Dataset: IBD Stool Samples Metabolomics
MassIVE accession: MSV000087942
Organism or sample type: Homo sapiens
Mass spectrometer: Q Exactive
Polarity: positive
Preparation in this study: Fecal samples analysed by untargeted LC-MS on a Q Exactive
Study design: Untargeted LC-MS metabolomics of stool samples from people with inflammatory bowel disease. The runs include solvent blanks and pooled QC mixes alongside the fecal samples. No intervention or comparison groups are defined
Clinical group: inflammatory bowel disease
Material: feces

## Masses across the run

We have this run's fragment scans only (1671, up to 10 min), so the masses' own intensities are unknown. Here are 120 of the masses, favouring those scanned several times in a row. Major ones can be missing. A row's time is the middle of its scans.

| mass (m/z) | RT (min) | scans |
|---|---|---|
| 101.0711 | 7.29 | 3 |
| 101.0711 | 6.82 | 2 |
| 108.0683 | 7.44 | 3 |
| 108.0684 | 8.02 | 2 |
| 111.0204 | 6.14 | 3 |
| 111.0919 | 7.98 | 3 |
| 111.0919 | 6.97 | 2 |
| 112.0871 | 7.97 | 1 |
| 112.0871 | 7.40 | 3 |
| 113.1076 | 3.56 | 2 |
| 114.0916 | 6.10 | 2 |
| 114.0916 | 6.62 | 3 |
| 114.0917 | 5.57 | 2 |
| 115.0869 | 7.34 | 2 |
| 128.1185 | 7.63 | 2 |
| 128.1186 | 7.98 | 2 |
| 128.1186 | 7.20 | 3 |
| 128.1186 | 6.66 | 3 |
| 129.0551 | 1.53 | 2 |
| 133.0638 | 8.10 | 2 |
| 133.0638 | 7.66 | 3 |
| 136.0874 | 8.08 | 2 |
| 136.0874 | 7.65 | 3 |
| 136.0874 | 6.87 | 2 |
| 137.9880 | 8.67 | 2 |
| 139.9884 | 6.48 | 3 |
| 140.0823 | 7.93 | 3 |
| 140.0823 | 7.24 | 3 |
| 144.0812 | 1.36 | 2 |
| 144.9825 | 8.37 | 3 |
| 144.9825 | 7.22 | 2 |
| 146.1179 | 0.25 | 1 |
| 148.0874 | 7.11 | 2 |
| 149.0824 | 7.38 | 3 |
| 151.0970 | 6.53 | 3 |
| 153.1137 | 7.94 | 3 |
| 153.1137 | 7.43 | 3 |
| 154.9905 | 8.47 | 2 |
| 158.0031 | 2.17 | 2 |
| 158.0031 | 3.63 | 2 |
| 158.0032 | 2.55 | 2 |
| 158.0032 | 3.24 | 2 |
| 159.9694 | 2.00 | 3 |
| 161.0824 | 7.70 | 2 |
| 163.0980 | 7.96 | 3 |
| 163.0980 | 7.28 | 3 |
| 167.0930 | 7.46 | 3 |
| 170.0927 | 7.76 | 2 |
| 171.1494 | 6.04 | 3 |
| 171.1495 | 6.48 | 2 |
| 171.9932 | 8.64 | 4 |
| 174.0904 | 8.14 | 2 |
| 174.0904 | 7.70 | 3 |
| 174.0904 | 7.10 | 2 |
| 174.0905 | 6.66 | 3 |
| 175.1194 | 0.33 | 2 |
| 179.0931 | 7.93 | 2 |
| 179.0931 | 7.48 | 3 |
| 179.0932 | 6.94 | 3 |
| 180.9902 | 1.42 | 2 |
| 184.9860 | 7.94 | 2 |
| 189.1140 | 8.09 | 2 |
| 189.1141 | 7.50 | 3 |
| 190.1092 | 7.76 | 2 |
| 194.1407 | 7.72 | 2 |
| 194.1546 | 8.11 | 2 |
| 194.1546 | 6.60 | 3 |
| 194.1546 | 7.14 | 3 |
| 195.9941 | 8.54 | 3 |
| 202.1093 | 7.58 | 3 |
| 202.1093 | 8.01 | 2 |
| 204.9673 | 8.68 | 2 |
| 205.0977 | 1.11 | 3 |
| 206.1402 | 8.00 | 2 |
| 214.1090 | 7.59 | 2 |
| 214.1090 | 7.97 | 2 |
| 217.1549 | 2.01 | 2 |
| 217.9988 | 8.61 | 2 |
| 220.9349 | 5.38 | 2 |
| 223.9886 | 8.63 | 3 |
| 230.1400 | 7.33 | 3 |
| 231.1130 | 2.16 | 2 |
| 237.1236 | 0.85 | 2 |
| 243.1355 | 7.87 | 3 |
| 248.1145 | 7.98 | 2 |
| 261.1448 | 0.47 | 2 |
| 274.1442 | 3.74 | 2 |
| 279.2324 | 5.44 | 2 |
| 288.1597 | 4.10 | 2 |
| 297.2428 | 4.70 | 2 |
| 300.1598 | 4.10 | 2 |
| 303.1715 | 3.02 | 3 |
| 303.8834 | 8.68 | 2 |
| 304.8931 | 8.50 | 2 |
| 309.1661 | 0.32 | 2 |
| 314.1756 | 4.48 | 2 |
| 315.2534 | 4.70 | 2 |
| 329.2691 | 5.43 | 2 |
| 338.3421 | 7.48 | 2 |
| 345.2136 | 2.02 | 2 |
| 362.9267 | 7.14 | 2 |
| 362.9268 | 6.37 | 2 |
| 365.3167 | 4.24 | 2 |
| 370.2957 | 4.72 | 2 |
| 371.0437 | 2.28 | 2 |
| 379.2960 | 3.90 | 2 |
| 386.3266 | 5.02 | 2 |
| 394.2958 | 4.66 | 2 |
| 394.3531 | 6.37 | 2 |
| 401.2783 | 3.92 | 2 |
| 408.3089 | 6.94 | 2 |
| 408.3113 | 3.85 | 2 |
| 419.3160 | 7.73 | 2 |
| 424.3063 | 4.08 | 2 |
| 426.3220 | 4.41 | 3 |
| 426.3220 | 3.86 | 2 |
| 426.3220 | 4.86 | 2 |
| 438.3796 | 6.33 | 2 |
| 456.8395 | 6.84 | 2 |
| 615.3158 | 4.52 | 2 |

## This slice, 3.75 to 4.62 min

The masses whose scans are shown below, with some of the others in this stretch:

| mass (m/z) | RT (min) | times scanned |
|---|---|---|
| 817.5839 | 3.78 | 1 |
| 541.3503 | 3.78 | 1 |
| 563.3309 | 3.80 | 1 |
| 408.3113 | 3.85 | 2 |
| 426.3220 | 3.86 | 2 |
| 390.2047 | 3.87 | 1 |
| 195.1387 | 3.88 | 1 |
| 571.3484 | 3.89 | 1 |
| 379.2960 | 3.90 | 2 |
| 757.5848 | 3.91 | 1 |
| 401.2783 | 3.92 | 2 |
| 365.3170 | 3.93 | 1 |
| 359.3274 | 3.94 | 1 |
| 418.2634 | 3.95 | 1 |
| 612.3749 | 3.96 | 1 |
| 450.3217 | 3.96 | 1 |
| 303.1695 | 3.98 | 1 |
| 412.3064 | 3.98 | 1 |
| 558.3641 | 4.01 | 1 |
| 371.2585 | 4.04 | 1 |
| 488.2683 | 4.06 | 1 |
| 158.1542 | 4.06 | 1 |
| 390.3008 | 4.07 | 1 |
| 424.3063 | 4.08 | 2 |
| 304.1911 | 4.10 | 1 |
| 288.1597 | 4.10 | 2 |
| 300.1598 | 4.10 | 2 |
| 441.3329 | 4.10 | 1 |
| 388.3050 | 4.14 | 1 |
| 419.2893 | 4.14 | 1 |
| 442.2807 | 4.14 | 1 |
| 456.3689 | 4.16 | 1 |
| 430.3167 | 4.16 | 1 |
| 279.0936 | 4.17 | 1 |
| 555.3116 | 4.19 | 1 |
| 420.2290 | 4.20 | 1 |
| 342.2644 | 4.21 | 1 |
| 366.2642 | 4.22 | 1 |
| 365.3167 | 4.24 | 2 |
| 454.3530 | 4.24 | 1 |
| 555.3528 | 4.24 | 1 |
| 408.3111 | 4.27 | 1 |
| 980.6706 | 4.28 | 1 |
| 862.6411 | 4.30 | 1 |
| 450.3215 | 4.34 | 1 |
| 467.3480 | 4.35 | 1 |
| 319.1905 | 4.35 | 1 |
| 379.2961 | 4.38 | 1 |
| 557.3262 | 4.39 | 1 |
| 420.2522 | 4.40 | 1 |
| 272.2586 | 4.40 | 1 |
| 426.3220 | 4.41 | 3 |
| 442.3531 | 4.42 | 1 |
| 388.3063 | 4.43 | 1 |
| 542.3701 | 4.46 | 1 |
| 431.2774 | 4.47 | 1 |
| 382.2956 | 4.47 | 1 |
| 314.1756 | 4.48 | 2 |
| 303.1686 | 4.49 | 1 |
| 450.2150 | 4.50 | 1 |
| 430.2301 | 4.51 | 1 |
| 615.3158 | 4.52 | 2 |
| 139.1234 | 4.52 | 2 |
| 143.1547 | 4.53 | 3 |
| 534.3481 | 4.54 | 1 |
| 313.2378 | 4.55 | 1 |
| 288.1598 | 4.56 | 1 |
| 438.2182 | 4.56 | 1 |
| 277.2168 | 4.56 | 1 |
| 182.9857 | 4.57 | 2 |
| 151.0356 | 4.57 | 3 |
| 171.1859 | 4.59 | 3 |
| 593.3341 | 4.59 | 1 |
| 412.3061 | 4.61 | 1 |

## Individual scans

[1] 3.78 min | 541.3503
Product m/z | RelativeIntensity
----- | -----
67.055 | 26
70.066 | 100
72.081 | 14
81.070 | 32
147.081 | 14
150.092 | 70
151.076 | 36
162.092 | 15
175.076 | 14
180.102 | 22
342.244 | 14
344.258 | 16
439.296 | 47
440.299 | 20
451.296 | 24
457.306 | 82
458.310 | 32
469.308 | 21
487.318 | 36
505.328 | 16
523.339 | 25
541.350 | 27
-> Best ion formula, uncertain: C28H49N2O8+.
Peak formulas, by exact mass: 541.350 = precursor; 523.339 = C28H47N2O7+ (loss of H2O); 505.328 = C28H45N2O6+ (loss of 2 H2O); 487.318 = C28H43N2O5+ (loss of 3 H2O); 469.308 = C28H41N2O4+; 457.306 = C27H41N2O4+; 451.296 = C28H39N2O3+; 439.296 = C27H39N2O3+; 344.258 = C22H34NO2+; 180.102 = C10H14NO2+; 175.076 = C11H11O2+; 162.092 = C10H12NO+; 151.076 = C9H11O2+; 150.092 = C9H12NO+; 147.081 = C10H11O+; 81.070 = C6H9+; 72.081 = C4H10N+; 70.066 = C4H8N+; 67.055 = C5H7+

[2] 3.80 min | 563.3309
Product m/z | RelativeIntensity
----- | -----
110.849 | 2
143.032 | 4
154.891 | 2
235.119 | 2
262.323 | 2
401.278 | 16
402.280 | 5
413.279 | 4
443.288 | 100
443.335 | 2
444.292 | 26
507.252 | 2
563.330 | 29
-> C28H48N2NaO8+; most likely C28H48N2O8 as [M+Na]+. No structure assigned.
Peak formulas, by exact mass: 563.330 = precursor; 443.288 = C24H40N2NaO4+; 413.279 = C23H38N2NaO3+; 401.278 = C22H38N2NaO3+

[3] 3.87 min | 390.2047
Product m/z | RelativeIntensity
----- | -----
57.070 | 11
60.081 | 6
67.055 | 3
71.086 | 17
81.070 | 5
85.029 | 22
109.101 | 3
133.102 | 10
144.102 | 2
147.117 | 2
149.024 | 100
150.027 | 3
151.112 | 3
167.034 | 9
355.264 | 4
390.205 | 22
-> Low-mass fragments fit 133.102 C10H13+, 85.029 C4H5O2+, 71.086 C5H11+, 60.081 C3H10N+, 57.070 C4H9+. Possible markers: 85.029 (the acylcarnitine marker). Tentative formulas, best first: C18H33NO6P+ 0.21.

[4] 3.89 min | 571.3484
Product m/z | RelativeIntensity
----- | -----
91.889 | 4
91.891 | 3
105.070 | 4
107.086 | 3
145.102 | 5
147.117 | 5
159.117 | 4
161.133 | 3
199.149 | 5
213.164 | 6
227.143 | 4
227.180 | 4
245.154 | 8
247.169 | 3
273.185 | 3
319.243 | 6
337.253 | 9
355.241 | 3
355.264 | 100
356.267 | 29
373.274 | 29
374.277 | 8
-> The ion is C30H51O10+. Much of the strong signal is not assigned to this ion.

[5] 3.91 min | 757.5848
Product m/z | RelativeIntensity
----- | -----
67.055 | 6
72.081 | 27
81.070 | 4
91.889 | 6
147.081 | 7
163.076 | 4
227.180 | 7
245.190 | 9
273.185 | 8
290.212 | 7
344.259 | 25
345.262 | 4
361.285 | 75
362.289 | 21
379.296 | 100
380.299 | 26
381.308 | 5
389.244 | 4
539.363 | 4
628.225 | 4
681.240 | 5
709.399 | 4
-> Best ion formula, uncertain: C44H77N4O6+.
Peak formulas, by exact mass: 381.308 = C17H41N4O5+; 379.296 = C22H39N2O3+; 361.285 = C22H37N2O2+; 344.259 = C22H34NO2+; 290.212 = C18H28NO2+; 273.185 = C18H25O2+; 245.190 = C17H25O+; 227.180 = C17H23+; 163.076 = C10H11O2+; 147.081 = C10H11O+; 81.070 = C6H9+; 72.081 = C4H10N+; 67.055 = C5H7+

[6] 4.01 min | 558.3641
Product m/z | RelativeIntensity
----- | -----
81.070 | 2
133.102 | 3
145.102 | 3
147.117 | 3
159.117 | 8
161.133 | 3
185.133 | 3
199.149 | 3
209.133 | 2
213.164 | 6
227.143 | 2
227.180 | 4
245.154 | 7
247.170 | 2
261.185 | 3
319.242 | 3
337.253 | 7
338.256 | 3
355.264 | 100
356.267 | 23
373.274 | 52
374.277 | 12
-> C29H52NO9+; most likely C29H48O9 as [M+NH4]+. No structure assigned. Much of the strong signal is not assigned to this ion.

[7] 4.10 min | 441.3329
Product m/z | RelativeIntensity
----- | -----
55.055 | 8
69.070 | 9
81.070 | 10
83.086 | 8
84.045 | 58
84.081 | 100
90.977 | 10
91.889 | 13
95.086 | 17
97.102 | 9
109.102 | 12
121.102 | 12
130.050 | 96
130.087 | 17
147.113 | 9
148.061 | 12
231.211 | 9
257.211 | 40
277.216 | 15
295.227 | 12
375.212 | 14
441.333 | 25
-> Best ion formula, uncertain: C24H45N2O5+.
Peak formulas, by exact mass: 441.333 = precursor; 295.227 = C18H31O3+; 277.216 = C18H29O2+; 257.211 = C15H29O3+; 231.211 = C17H27+; 148.061 = C5H10NO4+; 147.113 = C6H15N2O2+; 130.087 = C6H12NO2+; 130.050 = C5H8NO3+; 121.102 = C9H13+; 109.102 = C8H13+; 97.102 = C7H13+; 95.086 = C7H11+; 84.081 = C5H10N+; 84.045 = C4H6NO+; 83.086 = C6H11+; 81.070 = C6H9+; 69.070 = C5H9+; 55.055 = C4H7+

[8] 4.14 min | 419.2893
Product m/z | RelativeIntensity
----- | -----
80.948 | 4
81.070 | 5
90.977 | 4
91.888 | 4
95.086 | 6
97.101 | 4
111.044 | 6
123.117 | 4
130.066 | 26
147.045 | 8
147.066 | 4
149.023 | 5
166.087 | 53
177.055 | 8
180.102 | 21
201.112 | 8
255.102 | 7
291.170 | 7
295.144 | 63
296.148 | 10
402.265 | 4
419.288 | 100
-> Low-mass fragments fit 166.087 C9H12NO2+, 147.066 C6H11O4+, 130.066 C9H8N+, 123.117 C9H15+, 111.044 C6H7O2+, 97.101 C7H13+, 95.086 C7H11+, 81.070 C6H9+. Possible markers: 130.066 (indole methylene).

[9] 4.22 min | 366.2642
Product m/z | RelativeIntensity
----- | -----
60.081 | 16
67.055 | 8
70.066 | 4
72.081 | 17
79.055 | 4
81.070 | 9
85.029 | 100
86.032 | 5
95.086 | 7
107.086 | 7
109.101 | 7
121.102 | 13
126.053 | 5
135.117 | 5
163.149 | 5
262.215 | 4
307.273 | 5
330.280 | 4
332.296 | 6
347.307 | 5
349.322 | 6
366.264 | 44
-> A weak lead: CAR 14:3, C21H35NO4, [M+H]+.
Peak formulas, by exact mass: 366.264 = precursor; 163.149 = C12H19+; 135.117 = C10H15+; 121.102 = C9H13+; 109.101 = C8H13+; 107.086 = C8H11+; 95.086 = C7H11+; 85.029 = C4H5O2+; 81.070 = C6H9+; 79.055 = C6H7+; 72.081 = C4H10N+; 70.066 = C4H8N+; 67.055 = C5H7+; 60.081 = C3H10N+

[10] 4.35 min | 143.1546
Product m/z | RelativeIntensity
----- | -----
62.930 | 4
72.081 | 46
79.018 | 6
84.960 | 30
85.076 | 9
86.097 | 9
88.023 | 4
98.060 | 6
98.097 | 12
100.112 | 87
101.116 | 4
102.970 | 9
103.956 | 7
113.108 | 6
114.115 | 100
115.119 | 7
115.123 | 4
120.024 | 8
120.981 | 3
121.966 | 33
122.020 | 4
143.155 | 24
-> C8H19N2+; most likely C8H18N2 as [M+H]+. No structure assigned.
Peak formulas, by exact mass: 143.155 = precursor; 113.108 = C6H13N2+ (loss of C2H6); 100.112 = C6H14N+ (loss of C2H5N); 98.097 = C6H12N+ (loss of C2H7N); 86.097 = C5H12N+ (loss of C3H7N); 85.076 = C4H9N2+ (loss of C4H10); 72.081 = C4H10N+ (loss of C4H9N)

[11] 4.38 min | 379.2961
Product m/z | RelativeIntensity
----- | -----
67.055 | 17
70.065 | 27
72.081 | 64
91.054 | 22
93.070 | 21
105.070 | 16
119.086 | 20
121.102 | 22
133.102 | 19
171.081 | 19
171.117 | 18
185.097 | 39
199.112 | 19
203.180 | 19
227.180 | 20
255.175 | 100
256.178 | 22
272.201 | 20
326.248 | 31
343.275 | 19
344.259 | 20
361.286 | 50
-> C22H39N2O3+; most likely C22H38N2O3 as [M+H]+. No structure assigned.
Peak formulas, by exact mass: 361.286 = C22H37N2O2+ (loss of H2O); 344.259 = C22H34NO2+ (loss of H2O + NH3); 343.275 = C22H35N2O+ (loss of 2 H2O); 326.248 = C22H32NO+ (loss of 2 H2O + NH3); 203.180 = C15H23+; 199.112 = C14H15O+; 185.097 = C13H13O+; 171.117 = C13H15+; 171.081 = C12H11O+; 133.102 = C10H13+; 121.102 = C9H13+; 119.086 = C9H11+; 105.070 = C8H9+; 93.070 = C7H9+; 91.054 = C7H7+; 72.081 = C4H10N+; 70.065 = C4H8N+; 67.055 = C5H7+

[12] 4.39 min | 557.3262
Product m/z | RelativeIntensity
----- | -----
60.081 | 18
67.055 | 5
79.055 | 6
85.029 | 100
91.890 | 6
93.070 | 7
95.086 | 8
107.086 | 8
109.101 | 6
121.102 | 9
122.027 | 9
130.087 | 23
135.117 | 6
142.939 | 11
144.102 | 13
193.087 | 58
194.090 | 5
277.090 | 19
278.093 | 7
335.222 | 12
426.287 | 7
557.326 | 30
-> Low-mass fragments fit 144.102 C7H14NO2+, 135.117 C10H15+, 130.087 C6H12NO2+, 121.102 C9H13+, 109.101 C8H13+, 107.086 C8H11+, 95.086 C7H11+, 93.070 C7H9+, 85.029 C4H5O2+, 79.055 C6H7+, 67.055 C5H7+, 60.081 C3H10N+. Possible markers: 85.029 (the acylcarnitine marker). Tentative formulas, best first: C28H49N2O7S+ 0.27.

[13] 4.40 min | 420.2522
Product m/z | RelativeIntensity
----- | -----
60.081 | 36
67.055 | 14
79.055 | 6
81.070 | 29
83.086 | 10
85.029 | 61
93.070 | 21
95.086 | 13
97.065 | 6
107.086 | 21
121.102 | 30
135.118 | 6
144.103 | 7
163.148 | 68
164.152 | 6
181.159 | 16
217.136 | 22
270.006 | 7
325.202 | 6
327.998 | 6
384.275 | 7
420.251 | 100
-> Best ion formula, uncertain: C22H39KNO4+. Another ion of the same compound would help confirm this.
Peak formulas, by exact mass: 420.251 = precursor; 217.136 = C13H22K+; 181.159 = C12H21O+; 163.148 = C12H19+; 144.103 = C7H14NO2+; 135.118 = C10H15+; 121.102 = C9H13+; 107.086 = C8H11+; 97.065 = C6H9O+; 95.086 = C7H11+; 93.070 = C7H9+; 85.029 = C4H5O2+; 83.086 = C6H11+; 81.070 = C6H9+; 79.055 = C6H7+; 67.055 = C5H7+; 60.081 = C3H10N+

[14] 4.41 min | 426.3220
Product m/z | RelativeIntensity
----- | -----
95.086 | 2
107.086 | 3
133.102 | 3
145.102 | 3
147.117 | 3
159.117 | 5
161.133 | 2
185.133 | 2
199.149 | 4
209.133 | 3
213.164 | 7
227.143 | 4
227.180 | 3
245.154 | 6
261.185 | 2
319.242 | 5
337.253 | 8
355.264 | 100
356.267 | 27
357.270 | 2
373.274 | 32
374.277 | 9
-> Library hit: cholic acid; C24H40O5; [M+NH4]+; CC(CCC(=O)O)C1CCC2C3C(O)CC4CC(O)CCC4(C)C3CC(O)C12C.
Peak formulas, by exact mass: 373.274 = C24H37O3+ (loss of 2 H2O + NH3); 355.264 = C24H35O2+; 337.253 = C24H33O+; 227.180 = C17H23+; 227.143 = C16H19O+; 213.164 = C16H21+; 209.133 = C16H17+; 199.149 = C15H19+; 185.133 = C14H17+; 161.133 = C12H17+; 159.117 = C12H15+; 147.117 = C11H15+; 145.102 = C11H13+; 133.102 = C10H13+; 107.086 = C8H11+; 95.086 = C7H11+

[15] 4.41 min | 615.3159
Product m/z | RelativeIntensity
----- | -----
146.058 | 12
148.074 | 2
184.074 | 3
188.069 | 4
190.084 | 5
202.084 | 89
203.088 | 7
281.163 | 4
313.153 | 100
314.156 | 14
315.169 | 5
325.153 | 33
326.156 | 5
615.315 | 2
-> [M+Na]+ of C33H44N4O6, probably Urobilinogen, CCC1=C(C)C(Cc2[nH]c(Cc3[nH]c(CC4NC(=O)C(C)=C4CC)c(C)c3CCC(=O)O)c(CCC(=O)O)c2C)NC1=O. Likely class: Tetrapyrroles and derivatives.
Candidates for C33H44N4O6 [M+Na]+, with the chance of each: Urobilinogen, CCC1=C(C)C(Cc2[nH]c(Cc3[nH]c(CC4NC(=O)C(C)=C4CC)c(C)c3CCC(=O)O)c(CCC(=O)O)c2C)NC1=O: 73%; CCC1=C(C)C(Cc2[nH]c(Cc3[nH]c(CC4NC(=O)C(CC)=C4C)c(C)c3CCC(=O)O)c(CCC(=O)O)c2C)NC1=O: 8%; not listed: 19%
Peak formulas, by exact mass: 615.315 = precursor; 325.153 = C17H22N2NaO3+; 315.169 = C16H24N2NaO3+; 313.153 = C16H22N2NaO3+; 281.163 = C16H22N2NaO+; 202.084 = C10H13NNaO2+; 190.084 = C9H13NNaO2+; 188.069 = C9H11NNaO2+; 146.058 = C7H9NNaO+

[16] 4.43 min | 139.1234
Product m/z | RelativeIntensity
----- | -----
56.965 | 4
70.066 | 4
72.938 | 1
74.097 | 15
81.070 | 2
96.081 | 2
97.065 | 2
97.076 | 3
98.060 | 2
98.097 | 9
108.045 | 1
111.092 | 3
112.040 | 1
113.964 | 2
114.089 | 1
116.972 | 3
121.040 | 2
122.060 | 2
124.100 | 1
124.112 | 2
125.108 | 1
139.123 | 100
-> Best ion formula, uncertain: C8H15N2+. A better scan would help confirm this.
Peak formulas, by exact mass: 139.123 = precursor; 125.108 = C7H13N2+ (loss of CH2); 111.092 = C6H11N2+ (loss of C2H4); 98.097 = C6H12N+ (loss of C2H3N); 97.076 = C5H9N2+ (loss of C3H6); 96.081 = C6H10N+ (loss of C2H5N); 81.070 = C6H9+ (loss of C2H6N2); 74.097 = C4H12N+ (loss of C4H3N); 70.066 = C4H8N+ (loss of C4H7N)

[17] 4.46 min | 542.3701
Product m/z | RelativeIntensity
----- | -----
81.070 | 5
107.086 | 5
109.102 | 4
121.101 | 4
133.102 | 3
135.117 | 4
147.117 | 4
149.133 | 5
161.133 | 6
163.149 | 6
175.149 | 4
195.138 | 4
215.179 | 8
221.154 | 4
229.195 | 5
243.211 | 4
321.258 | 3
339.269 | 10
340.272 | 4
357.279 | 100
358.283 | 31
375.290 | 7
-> C29H52NO8+; most likely C29H48O8 as [M+NH4]+. No structure assigned. Much of the strong signal is not assigned to this ion.

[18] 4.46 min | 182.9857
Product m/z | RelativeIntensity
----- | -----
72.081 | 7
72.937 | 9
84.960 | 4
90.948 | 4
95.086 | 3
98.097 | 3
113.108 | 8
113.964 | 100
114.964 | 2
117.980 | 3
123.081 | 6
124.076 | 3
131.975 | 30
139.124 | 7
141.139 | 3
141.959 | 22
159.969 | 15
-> Reads as inorganic or metal-containing ion.

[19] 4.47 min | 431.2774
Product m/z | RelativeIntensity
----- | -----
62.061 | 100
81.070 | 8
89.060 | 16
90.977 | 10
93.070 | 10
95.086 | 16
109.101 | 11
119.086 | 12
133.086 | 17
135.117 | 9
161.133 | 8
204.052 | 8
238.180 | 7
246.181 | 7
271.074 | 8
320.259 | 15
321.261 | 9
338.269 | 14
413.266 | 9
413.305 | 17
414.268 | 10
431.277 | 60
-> Elutes with scan 14, and the two masses fit one molecule, C24H40O5, as [M+NH4]+ there and [M+Na]+ here. The ion is then C24H40NaO5+.

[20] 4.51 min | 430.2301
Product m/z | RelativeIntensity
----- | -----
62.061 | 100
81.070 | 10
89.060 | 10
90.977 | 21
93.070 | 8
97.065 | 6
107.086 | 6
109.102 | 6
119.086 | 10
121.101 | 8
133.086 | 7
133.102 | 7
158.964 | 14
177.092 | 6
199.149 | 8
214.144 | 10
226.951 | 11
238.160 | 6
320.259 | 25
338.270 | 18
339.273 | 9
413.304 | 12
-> Low-mass fragments fit 133.102 C10H13+, 133.086 C6H13O3+, 121.101 C9H13+, 119.086 C9H11+, 109.102 C8H13+, 107.086 C8H11+, 97.065 C6H9O+, 93.070 C7H9+, 89.060 C4H9O2+, 81.070 C6H9+, 62.061 C2H8NO+.

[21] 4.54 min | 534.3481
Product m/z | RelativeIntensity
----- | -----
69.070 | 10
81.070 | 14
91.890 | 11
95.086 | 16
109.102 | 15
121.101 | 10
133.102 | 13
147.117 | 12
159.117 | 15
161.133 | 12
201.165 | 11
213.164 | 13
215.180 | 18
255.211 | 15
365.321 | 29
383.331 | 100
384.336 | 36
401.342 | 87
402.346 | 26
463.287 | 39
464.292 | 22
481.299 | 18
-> C27H52NO7S+; most likely C27H48O7S as [M+NH4]+. No structure assigned.

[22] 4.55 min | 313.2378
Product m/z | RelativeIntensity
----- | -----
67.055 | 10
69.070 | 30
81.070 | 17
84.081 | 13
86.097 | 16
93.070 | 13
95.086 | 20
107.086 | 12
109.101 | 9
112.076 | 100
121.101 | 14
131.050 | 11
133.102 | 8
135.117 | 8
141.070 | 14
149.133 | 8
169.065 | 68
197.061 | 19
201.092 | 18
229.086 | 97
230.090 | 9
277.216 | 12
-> Losses from the precursor: 2 H2O to 277.216. Low-mass fragments fit 149.133 C11H17+, 135.117 C10H15+, 121.101 C9H13+, 112.076 C6H10NO+, 109.101 C8H13+, 107.086 C8H11+, 95.086 C7H11+, 93.070 C7H9+, 86.097 C5H12N+, 84.081 C5H10N+, 81.070 C6H9+, 69.070 C5H9+, 67.055 C5H7+. Possible markers: 86.097 (leucine or isoleucine immonium).

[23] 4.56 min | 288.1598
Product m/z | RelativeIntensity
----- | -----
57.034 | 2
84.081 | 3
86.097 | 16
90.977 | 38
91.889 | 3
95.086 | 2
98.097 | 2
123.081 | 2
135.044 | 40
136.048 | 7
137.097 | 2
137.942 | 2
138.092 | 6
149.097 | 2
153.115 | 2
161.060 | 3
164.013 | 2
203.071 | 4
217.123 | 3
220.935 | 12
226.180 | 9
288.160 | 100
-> [M+H]+ of C17H21NO3, probably Piperanine, O=C(C=CCCc1ccc2c(c1)OCO2)N1CCCCC1. Likely class: Benzodioxoles.
Candidates for C17H21NO3 [M+H]+, with the chance of each: Piperanine, O=C(C=CCCc1ccc2c(c1)OCO2)N1CCCCC1: 84%; not listed: 16%
Peak formulas, by exact mass: 288.160 = precursor; 217.123 = C14H17O2+ (loss of C3H5NO); 203.071 = C12H11O3+ from *C(=O)C=CCCc1ccc2c(c1)OCO2; 161.060 = C10H9O2+; 149.097 = C10H13O+; 138.092 = C8H12NO+ from *C=CC(=O)N1CCCCC1; 137.097 = C9H13O+; 135.044 = C8H7O2+ methylenedioxybenzyl or methoxybenzoyl; 123.081 = C8H11O+; 98.097 = C6H12N+; 95.086 = C7H11+; 86.097 = C5H12N+ from *N1CCCCC1; 84.081 = C5H10N+ tetrahydropyridinium (piperidine type); 57.034 = C3H5O+

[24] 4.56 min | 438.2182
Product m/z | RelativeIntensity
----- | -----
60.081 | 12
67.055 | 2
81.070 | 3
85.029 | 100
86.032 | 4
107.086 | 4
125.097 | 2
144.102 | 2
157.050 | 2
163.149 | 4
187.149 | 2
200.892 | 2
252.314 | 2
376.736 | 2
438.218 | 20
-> Low-mass fragments fit 85.029 C4H5O2+, 60.081 C3H10N+. Possible markers: 85.029 (the acylcarnitine marker).

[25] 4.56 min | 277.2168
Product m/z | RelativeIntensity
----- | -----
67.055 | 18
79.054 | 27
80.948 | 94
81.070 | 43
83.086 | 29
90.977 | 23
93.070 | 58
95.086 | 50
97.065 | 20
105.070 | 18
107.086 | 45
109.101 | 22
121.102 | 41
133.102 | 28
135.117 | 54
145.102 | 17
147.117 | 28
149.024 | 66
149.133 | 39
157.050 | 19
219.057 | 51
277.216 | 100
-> The ion is C18H29O2+.
Peak formulas, by exact mass: 277.216 = precursor; 149.133 = C11H17+; 147.117 = C11H15+; 145.102 = C11H13+; 135.117 = C10H15+; 133.102 = C10H13+; 121.102 = C9H13+; 109.101 = C8H13+; 107.086 = C8H11+; 105.070 = C8H9+; 97.065 = C6H9O+; 95.086 = C7H11+; 93.070 = C7H9+; 83.086 = C6H11+; 81.070 = C6H9+; 79.054 = C6H7+; 67.055 = C5H7+

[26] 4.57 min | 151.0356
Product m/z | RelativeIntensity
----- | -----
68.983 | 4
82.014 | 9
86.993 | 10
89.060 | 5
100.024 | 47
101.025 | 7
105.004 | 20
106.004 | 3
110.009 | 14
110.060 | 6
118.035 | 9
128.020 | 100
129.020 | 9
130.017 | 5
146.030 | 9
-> Probably not a sample metabolite as such: magnesium adduct ion, MgC5H7N2O2+.

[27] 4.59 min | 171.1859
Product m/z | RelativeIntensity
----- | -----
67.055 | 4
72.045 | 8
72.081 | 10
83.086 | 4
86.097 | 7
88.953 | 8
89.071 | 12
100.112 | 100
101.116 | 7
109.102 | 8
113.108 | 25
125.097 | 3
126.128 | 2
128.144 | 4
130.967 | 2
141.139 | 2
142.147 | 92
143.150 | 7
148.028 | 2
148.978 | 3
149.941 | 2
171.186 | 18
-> C10H23N2+; most likely C10H22N2 as [M+H]+. No structure assigned.
Candidates for C10H22N2 [M+H]+, with the chance of each: N,N,N',N'-tetraethylethene-1,2-diamine, CCN(C=CN(CC)CC)CC: 17%; not listed: 83%
Peak formulas, by exact mass: 171.186 = precursor; 128.144 = C8H18N+ (loss of C2H5N); 113.108 = C6H13N2+ (loss of C4H10); 100.112 = C6H14N+ (loss of C4H9N); 86.097 = C5H12N+ (loss of C5H11N); 83.086 = C6H11+ (loss of C4H12N2); 72.081 = C4H10N+ (loss of C6H13N); 67.055 = C5H7+

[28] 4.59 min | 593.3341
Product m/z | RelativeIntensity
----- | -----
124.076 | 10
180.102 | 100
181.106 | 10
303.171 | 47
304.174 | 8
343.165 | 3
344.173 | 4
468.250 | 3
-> Comes out with scan 15, and the two masses fit one molecule, C33H44N4O6, as [M+Na]+ there and [M+H]+ here. Tentatively Urobilinogen, CCC1=C(C)C(Cc2[nH]c(Cc3[nH]c(CC4NC(=O)C(C)=C4CC)c(C)c3CCC(=O)O)c(CCC(=O)O)c2C)NC1=O (C33H44N4O6, [M+H]+). Likely class: Tetrapyrroles and derivatives.
Candidates for C33H44N4O6 [M+H]+, with the chance of each: Urobilinogen, CCC1=C(C)C(Cc2[nH]c(Cc3[nH]c(CC4NC(=O)C(C)=C4CC)c(C)c3CCC(=O)O)c(CCC(=O)O)c2C)NC1=O: 65%; CCC1=C(C)C(Cc2[nH]c(Cc3[nH]c(CC4NC(=O)C(CC)=C4C)c(C)c3CCC(=O)O)c(CCC(=O)O)c2C)NC1=O: 6%; not listed: 29%
Peak formulas, by exact mass: 303.171 = C17H23N2O3+; 180.102 = C10H14NO2+; 124.076 = C7H10NO+

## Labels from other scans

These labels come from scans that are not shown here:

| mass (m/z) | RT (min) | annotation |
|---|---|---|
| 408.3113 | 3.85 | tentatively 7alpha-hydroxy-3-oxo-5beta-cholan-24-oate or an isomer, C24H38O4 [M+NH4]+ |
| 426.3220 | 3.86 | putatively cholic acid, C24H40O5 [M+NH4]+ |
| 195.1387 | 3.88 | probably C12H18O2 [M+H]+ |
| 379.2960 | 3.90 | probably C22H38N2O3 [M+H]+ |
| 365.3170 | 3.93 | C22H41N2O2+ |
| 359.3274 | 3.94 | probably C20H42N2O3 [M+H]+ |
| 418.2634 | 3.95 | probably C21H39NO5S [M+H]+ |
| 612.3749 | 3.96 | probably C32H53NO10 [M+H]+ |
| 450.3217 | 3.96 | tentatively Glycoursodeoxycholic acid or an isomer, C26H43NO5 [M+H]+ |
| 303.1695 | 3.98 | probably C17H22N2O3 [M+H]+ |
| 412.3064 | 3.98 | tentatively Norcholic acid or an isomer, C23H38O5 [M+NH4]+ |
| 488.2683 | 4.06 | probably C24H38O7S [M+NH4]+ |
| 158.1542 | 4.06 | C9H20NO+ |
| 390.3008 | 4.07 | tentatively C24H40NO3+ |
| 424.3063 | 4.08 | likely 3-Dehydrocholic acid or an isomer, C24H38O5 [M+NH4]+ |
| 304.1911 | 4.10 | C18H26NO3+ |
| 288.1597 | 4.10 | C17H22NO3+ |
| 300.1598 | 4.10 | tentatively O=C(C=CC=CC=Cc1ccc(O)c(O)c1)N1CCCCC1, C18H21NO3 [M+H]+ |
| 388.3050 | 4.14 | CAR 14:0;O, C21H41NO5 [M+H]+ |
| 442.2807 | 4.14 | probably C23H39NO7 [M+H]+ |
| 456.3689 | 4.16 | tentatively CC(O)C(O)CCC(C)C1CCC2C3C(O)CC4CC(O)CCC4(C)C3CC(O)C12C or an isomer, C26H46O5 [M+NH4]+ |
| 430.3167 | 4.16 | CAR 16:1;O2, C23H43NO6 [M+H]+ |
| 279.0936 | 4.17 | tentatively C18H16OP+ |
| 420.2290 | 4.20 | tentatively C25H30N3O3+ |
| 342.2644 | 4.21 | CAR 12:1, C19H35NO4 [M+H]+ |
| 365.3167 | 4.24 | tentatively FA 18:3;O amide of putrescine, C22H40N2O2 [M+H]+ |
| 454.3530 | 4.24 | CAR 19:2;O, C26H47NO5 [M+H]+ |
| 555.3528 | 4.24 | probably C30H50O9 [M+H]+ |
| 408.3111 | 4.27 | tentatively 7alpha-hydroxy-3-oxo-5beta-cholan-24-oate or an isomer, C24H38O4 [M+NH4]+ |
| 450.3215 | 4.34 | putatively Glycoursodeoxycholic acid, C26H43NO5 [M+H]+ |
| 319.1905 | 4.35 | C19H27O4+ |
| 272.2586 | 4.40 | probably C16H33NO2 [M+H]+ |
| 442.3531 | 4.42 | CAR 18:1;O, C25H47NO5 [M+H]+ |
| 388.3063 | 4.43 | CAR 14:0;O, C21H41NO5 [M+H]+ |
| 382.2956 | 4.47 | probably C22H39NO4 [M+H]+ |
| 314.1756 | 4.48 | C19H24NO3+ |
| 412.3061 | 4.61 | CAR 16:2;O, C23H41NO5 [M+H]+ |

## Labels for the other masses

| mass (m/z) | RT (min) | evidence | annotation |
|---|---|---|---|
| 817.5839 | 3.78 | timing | probably [2M+H]+ of the molecule that gives 426.3220 (putatively cholic acid) |
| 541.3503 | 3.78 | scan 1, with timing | probably [M+H]+ of the molecule that gives 563.3309 (C28H48N2O8) |
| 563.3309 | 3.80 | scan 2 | probably C28H48N2O8 [M+Na]+ |
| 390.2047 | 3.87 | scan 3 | not assigned |
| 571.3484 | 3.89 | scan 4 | probably C30H51O10+ (the spectrum may be mixed) |
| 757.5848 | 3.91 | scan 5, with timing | probably [2M+H]+ of the molecule that gives 379.2960 (C22H38N2O3) |
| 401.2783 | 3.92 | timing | probably [M+Na]+ of the molecule that gives 379.2960 (C22H38N2O3) |
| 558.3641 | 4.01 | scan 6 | probably C29H48O9 [M+NH4]+ (the spectrum may be mixed) |
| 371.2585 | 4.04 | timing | probably [M+H-2H2O]+ of the molecule that gives 424.3063 (likely 3-Dehydrocholic acid or an isomer) |
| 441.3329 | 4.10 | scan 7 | tentatively C24H45N2O5+ |
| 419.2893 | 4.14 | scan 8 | not assigned |
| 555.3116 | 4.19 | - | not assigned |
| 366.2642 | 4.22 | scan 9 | tentatively CAR 14:3, C21H35NO4 [M+H]+ |
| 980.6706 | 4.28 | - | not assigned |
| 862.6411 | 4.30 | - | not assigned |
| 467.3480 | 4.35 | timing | probably [M+NH4]+ of the molecule that gives 450.3215 (putatively Glycoursodeoxycholic acid) |
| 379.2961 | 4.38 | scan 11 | probably C22H38N2O3 [M+H]+ |
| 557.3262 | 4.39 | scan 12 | not assigned |
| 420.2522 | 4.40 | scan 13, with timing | probably [M+K]+ of the molecule that gives 382.2956 (C22H39NO4) |
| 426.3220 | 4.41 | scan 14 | putatively cholic acid, C24H40O5 [M+NH4]+ |
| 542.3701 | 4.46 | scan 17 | probably C29H48O8 [M+NH4]+ (the spectrum may be mixed) |
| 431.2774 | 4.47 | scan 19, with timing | probably [M+Na]+ of the molecule that gives 426.3220 (putatively cholic acid) |
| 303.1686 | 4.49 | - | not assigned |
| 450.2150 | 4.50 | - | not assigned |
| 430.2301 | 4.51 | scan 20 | not assigned |
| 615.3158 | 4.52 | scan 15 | likely Urobilinogen, C33H44N4O6 [M+Na]+ |
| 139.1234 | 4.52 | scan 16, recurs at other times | tentatively C8H15N2+ (perhaps background, or a peak's tail) |
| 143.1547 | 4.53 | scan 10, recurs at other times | probably C8H18N2 [M+H]+ (perhaps background, or a peak's tail) |
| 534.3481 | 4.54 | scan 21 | probably C27H48O7S [M+NH4]+ |
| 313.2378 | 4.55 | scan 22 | not assigned |
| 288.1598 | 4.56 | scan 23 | likely Piperanine, C17H21NO3 [M+H]+ |
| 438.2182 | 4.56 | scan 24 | not assigned |
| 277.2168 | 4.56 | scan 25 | C18H29O2+ |
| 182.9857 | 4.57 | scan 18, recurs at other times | probably an inorganic or metal-containing ion (perhaps background, or a peak's tail) |
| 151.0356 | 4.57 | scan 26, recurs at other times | probably a magnesium adduct ion (perhaps background, or a peak's tail) |
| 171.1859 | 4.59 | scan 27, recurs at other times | probably C10H22N2 [M+H]+ (perhaps background, or a peak's tail) |
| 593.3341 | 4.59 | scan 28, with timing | probably [M+H]+ of the molecule that gives 615.3158 (likely Urobilinogen) |

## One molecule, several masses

- At 3.80 min, 2 masses probably come from one molecule, C28H48N2O8: 563.3309 [M+Na]+ and 541.3503 [M+H]+.
- At 3.86 min, 2 masses probably come from one molecule, putatively cholic acid (C24H40O5): 426.3220 [M+NH4]+ and 817.5839 [2M+H]+.
- At 3.90 min, 3 masses probably come from one molecule, C22H38N2O3: 379.2960 [M+H]+, 401.2783 [M+Na]+ and 757.5848 [2M+H]+.
- At 4.08 min, 2 masses probably come from one molecule, likely 3-Dehydrocholic acid or an isomer (C24H38O5): 424.3063 [M+NH4]+ and 371.2585 [M+H-2H2O]+.
- At 4.34 min, 2 masses probably come from one molecule, putatively Glycoursodeoxycholic acid (C26H43NO5): 450.3215 [M+H]+ and 467.3480 [M+NH4]+.
- At 4.41 min, 2 masses probably come from one molecule, putatively cholic acid (C24H40O5): 426.3220 [M+NH4]+ and 431.2774 [M+Na]+.
- At 4.47 min, 2 masses probably come from one molecule, C22H39NO4: 382.2956 [M+H]+ and 420.2522 [M+K]+.
- At 4.52 min, 2 masses probably come from one molecule, likely Urobilinogen (C33H44N4O6): 615.3158 [M+Na]+ and 593.3341 [M+H]+.